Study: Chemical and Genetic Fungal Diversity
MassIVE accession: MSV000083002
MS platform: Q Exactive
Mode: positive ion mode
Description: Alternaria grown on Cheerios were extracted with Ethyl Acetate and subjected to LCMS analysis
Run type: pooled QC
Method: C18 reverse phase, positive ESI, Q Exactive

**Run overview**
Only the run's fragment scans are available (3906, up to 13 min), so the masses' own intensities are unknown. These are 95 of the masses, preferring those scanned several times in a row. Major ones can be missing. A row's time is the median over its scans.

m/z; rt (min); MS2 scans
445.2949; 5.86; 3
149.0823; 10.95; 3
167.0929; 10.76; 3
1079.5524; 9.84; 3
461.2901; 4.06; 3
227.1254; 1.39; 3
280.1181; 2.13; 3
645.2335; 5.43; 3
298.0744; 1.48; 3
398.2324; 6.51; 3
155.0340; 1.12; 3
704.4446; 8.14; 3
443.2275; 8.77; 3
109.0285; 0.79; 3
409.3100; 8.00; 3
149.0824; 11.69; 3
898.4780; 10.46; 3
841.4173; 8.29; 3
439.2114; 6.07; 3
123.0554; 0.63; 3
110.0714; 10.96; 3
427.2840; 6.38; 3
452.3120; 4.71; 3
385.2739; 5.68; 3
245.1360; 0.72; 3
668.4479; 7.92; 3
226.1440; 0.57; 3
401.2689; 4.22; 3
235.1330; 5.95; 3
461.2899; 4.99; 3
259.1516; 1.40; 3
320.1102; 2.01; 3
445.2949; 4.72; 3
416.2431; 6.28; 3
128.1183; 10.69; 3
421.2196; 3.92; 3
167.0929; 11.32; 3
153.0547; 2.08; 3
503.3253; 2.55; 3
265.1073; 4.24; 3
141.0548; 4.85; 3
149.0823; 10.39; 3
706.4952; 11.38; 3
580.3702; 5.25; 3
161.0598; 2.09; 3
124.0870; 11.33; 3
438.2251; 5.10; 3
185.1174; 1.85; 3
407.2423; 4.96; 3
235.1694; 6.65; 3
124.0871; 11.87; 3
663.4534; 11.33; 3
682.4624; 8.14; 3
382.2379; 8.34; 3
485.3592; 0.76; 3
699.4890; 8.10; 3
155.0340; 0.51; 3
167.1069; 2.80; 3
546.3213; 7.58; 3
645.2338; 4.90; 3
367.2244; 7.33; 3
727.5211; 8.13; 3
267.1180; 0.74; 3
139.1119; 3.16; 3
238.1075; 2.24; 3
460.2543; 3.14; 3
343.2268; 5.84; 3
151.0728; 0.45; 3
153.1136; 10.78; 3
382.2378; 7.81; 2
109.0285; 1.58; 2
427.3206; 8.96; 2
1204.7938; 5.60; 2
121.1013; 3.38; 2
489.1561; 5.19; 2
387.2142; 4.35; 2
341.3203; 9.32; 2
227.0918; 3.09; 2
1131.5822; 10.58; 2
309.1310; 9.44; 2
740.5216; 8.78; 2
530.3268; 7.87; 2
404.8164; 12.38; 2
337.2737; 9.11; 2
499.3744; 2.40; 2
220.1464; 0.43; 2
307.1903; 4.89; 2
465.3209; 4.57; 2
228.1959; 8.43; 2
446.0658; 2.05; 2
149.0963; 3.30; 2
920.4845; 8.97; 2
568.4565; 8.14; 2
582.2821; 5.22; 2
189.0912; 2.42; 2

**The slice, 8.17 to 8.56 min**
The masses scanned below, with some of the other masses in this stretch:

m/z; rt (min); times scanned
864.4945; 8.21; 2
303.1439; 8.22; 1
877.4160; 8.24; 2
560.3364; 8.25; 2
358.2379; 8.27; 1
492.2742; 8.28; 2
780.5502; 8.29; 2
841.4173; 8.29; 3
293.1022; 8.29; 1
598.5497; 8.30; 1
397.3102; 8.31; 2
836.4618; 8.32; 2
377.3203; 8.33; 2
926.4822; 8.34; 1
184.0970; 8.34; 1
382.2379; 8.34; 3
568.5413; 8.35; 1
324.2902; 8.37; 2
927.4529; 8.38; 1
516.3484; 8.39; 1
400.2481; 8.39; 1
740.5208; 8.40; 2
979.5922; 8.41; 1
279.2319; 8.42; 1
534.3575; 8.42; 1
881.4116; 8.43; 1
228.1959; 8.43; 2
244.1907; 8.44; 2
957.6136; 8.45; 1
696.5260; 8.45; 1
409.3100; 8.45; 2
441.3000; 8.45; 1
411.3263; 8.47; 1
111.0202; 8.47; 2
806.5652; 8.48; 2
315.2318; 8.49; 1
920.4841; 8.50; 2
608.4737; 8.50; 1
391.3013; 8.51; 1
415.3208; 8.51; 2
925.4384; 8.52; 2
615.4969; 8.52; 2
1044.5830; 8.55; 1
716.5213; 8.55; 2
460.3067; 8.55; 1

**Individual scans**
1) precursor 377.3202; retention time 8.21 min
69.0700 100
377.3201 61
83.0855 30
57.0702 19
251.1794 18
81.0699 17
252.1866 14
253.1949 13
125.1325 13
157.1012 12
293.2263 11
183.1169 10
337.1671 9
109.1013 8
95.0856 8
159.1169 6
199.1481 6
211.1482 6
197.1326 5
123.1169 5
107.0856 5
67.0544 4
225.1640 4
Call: Fragments: 83.0855 C6H11+, 69.0700 C5H9+, 57.0702 C4H9+. Composition C28H41+; not identified further. Likely class: Steroids and steroid derivatives.

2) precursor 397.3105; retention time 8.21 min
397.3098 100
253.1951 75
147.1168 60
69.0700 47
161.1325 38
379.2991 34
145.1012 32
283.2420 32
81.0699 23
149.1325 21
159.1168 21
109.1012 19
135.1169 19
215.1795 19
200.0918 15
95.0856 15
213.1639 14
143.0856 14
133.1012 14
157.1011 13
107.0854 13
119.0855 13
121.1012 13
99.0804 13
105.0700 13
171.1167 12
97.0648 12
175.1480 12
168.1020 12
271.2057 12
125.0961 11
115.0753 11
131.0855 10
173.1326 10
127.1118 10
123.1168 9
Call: Fragment formulas: 253.1951 C19H25+, 161.1325 C12H17+, 147.1168 C11H15+, 69.0700 C5H9+. Composition C27H41O2+; not identified further.

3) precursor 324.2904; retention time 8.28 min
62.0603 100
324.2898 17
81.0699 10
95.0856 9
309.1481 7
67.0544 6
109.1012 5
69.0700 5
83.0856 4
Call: [M+H]+ of NAE 18:2, C20H37NO2.

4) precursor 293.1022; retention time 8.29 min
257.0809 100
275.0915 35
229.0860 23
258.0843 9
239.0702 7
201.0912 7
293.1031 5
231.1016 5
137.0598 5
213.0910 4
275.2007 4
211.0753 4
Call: Fragment formulas: 275.0915 C15H15O5+, 257.0809 C15H13O4+, 229.0860 C14H13O3+. Altenuene, COc1cc(O)c2c(c1)C1=CC(O)C(O)CC1(C)OC2=O; C15H16O6, [M+H]+. No standard was run.
Candidates for C15H16O6 [M+H]+, with the chance of each:
Altenuene, COc1cc(O)c2c(c1)C1=CC(O)C(O)CC1(C)OC2=O, p=0.92
something else, p=0.08

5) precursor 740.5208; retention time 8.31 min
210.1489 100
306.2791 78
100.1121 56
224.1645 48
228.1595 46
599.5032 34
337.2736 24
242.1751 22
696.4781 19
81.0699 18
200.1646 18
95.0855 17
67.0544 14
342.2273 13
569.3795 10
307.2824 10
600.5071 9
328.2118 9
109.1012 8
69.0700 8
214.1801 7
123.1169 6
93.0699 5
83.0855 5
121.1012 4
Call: Assigned ions: 306.2791 C20H36NO+, 210.1489 C12H20NO2+, 100.1121 C6H14N+. phosphatidylethanolamine; PE 36:4; C41H74NO8P; [M+H]+. Only the total of carbons and double bonds is known.

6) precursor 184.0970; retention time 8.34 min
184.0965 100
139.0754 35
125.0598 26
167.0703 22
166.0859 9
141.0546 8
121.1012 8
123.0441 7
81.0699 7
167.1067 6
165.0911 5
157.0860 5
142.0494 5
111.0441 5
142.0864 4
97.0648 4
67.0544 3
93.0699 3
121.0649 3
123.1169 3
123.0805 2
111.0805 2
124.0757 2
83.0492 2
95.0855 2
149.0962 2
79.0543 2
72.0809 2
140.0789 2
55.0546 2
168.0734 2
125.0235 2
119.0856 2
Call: Fragment formulas: 139.0754 C8H11O2+, 125.0598 C7H9O2+. Composition C9H14NO3+; not identified further. Possibly formed in the source.

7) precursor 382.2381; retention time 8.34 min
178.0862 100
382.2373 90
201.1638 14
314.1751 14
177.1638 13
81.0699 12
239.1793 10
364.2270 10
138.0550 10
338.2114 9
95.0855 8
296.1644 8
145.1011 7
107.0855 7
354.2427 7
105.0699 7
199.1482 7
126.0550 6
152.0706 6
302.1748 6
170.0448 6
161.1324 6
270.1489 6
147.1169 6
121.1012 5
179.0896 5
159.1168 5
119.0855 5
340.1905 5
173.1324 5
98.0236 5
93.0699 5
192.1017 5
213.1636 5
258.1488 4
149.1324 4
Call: Fragments: 314.1751 C19H24NO3+, 201.1638 C15H21+, 178.0862 C10H12NO2+, 177.1638 C13H21+. Composition C24H32NO3+; not identified further.

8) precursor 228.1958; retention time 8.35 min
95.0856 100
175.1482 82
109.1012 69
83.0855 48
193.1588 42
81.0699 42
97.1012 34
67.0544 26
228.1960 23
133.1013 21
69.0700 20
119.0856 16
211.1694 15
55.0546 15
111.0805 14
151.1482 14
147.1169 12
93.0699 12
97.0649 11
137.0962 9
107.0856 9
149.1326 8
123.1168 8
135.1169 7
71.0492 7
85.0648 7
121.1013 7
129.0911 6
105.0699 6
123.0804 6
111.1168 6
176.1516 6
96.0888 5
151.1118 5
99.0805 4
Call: Assigned product ions: 193.1588 C13H21O+, 175.1482 C13H19+, 109.1012 C8H13+, 95.0856 C7H11+, 83.0855 C6H11+, 81.0699 C6H9+. Composition C13H26NO2+; not identified further.

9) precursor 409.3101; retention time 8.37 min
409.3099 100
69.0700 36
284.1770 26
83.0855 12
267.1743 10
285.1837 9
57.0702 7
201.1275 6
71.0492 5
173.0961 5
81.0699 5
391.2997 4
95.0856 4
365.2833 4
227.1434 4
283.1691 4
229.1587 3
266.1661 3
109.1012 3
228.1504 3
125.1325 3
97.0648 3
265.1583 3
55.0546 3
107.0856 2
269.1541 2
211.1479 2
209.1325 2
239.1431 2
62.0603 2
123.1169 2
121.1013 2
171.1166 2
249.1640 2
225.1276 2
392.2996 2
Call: Assigned ions: 267.1743 C19H23O+, 83.0855 C6H11+, 69.0700 C5H9+, 57.0702 C4H9+. Tentative composition C28H41O2+.

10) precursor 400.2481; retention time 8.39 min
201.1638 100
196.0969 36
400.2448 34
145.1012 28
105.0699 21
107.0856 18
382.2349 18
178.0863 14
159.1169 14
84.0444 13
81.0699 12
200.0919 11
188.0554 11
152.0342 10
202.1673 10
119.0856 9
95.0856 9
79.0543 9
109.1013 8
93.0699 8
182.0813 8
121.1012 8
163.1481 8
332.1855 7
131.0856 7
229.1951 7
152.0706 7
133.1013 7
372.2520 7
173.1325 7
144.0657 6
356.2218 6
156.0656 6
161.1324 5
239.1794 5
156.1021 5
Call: Assigned product ions: 201.1638 C15H21+, 196.0969 C10H14NO3+, 178.0863 C10H12NO2+, 145.1012 C11H13+, 107.0856 C8H11+, 105.0699 C8H9+. C24H33NO4, [M+H]+: Altersetin or an isomer (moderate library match). OC(C)C1N=C(O)C(=C(O)C2(C)C(C=CC=CC)C=CC3CC(C)CCC32)C1=O Could also be CC=CC=CC1C=CC2CC(C)CCC2C1(C)C(=O)c1c(O)[nH]c(C(C)O)c1O.

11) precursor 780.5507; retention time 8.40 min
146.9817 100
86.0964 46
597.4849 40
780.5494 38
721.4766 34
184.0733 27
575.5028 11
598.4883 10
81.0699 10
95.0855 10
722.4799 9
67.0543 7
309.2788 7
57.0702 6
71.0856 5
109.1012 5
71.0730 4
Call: Fragment formulas: 721.4766 C39H71NaO8P+, 146.9817 C2H5NaO4P+, 86.0964 C5H12N+. Likely formula C42H80NO8P ([M+Na]+, ion C42H80NNaO8P+). Likely class: Glycerophospholipids.

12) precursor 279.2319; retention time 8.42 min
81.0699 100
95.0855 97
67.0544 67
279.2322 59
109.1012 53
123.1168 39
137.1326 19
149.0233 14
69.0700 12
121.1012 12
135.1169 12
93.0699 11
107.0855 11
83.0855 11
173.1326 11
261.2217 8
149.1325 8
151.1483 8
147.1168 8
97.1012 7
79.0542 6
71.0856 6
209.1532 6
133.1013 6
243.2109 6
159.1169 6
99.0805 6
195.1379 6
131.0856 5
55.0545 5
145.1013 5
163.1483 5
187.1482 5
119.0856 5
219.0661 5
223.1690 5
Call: Fragments: 137.1326 C10H17+, 123.1168 C9H15+, 109.1012 C8H13+, 95.0855 C7H11+, 81.0699 C6H9+, 67.0544 C5H7+. Composition C18H31O2+; not identified further.

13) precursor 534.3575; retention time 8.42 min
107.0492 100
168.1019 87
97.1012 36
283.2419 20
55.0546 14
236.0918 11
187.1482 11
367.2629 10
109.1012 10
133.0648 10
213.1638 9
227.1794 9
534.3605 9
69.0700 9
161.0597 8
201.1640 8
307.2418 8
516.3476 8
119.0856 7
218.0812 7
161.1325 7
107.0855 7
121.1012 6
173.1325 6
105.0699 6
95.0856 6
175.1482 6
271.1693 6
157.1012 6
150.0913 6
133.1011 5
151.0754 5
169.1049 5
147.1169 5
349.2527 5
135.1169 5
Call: Assigned ions: 168.1019 C9H14NO2+, 107.0492 C7H7O+. The ion is best explained as C34H48NO4+.

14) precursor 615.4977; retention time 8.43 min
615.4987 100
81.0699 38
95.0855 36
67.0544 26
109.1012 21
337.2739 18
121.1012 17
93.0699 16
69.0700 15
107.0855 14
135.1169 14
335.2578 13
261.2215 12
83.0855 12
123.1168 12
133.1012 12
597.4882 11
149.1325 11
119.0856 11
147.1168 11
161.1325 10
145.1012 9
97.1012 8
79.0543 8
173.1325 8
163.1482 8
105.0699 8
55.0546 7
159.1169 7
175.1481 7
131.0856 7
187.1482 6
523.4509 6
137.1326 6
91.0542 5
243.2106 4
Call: Peaks explained: 95.0855 C7H11+, 81.0699 C6H9+. Composition C39H67O5+; not identified further.

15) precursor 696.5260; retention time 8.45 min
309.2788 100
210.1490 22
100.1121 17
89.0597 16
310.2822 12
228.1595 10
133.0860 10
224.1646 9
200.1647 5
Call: Peaks explained: 309.2788 C20H37O2+, 210.1490 C12H20NO2+, 89.0597 C4H9O2+. Composition C36H74NO11+; not identified further.

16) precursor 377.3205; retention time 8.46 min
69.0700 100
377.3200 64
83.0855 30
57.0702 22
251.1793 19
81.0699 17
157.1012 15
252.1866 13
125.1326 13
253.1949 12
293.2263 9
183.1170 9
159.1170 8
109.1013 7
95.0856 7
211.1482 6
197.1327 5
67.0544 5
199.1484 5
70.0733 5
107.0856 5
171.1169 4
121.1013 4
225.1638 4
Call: Assigned product ions: 251.1793 C19H23+, 83.0855 C6H11+, 69.0700 C5H9+, 57.0702 C4H9+. Composition C28H41+; not identified further. Likely class: Steroids and steroid derivatives.

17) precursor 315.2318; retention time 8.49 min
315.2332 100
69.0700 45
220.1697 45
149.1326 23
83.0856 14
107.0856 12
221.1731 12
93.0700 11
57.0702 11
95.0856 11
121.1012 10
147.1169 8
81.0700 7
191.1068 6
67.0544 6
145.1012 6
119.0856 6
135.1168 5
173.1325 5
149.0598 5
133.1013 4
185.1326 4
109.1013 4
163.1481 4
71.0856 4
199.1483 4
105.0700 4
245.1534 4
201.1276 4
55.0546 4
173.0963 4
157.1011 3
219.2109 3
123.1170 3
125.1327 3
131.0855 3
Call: Fragments: 149.1326 C11H17+, 107.0856 C8H11+, 93.0700 C7H9+, 83.0856 C6H11+, 69.0700 C5H9+, 57.0702 C4H9+. Composition C21H31O2+; not identified further.

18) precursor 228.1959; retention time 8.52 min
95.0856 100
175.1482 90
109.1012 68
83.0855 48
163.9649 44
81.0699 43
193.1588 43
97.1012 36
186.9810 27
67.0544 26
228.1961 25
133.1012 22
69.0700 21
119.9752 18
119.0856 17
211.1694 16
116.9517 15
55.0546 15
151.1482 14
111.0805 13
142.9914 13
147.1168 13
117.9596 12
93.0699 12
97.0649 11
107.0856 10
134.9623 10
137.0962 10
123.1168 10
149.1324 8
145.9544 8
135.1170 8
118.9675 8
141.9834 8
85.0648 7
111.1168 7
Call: Assigned ions: 175.1482 C13H19+, 109.1012 C8H13+, 95.0856 C7H11+. Composition C13H26NO2+; not identified further.

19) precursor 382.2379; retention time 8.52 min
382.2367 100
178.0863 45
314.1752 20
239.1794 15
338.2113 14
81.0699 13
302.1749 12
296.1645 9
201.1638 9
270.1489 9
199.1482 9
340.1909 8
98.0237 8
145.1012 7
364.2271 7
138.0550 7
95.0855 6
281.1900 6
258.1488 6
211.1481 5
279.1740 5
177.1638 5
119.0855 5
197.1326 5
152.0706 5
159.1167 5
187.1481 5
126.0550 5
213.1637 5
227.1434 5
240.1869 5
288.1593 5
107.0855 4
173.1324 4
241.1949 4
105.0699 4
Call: Fragments: 338.2113 C22H28NO2+, 314.1752 C19H24NO3+, 239.1794 C18H23+, 178.0863 C10H12NO2+. Composition C24H32NO3+; not identified further.

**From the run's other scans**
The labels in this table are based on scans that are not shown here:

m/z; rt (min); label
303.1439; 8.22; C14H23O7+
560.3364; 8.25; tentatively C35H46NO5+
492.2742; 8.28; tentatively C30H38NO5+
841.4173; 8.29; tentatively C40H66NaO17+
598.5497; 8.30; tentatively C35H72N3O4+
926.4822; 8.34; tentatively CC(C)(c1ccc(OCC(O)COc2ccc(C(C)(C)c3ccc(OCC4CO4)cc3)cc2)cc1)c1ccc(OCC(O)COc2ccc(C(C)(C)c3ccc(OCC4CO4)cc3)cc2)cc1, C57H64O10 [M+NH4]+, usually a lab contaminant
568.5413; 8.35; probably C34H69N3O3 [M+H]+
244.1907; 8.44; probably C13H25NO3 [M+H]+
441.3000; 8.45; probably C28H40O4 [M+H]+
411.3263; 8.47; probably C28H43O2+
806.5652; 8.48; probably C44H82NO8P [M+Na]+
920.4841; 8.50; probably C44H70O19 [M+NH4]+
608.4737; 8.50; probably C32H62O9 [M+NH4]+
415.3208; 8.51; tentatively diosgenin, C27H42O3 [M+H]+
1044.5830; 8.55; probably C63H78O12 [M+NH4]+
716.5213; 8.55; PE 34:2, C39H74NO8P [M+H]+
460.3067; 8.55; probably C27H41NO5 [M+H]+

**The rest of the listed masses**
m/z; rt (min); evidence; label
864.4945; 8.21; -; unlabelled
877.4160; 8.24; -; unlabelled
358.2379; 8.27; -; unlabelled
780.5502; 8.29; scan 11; probably C42H80NO8P [M+Na]+
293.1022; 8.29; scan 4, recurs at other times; Altenuene, C15H16O6 [M+H]+ (perhaps background, or a peak's tail)
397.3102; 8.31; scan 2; C27H41O2+
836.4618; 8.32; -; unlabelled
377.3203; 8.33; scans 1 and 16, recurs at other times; C28H41+ (perhaps background, or a peak's tail)
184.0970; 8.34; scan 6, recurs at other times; C9H14NO3+ (perhaps background, or a peak's tail)
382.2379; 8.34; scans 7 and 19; C24H32NO3+
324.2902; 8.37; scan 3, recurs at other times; NAE 18:2, C20H37NO2 [M+H]+ (perhaps background, or a peak's tail)
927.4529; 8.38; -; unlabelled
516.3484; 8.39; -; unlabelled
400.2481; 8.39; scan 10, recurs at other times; tentatively Altersetin or an isomer, C24H33NO4 [M+H]+ (perhaps background, or a peak's tail)
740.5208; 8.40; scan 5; PE 36:4, C41H74NO8P [M+H]+
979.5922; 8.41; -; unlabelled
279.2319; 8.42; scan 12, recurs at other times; C18H31O2+ (perhaps background, or a peak's tail)
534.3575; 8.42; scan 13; C34H48NO4+
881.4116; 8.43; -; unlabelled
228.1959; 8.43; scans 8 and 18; C13H26NO2+
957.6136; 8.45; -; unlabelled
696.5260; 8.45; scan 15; C36H74NO11+
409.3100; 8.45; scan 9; tentatively C28H41O2+
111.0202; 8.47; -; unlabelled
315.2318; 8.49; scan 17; C21H31O2+
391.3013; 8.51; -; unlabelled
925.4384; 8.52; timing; probably [M+Na]+ of the molecule that gives 920.4841 (C44H70O19)
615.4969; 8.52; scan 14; C39H67O5+

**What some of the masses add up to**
- At 8.50 min, 2 masses probably come from one molecule, C44H70O19: 920.4841 [M+NH4]+ and 925.4384 [M+Na]+.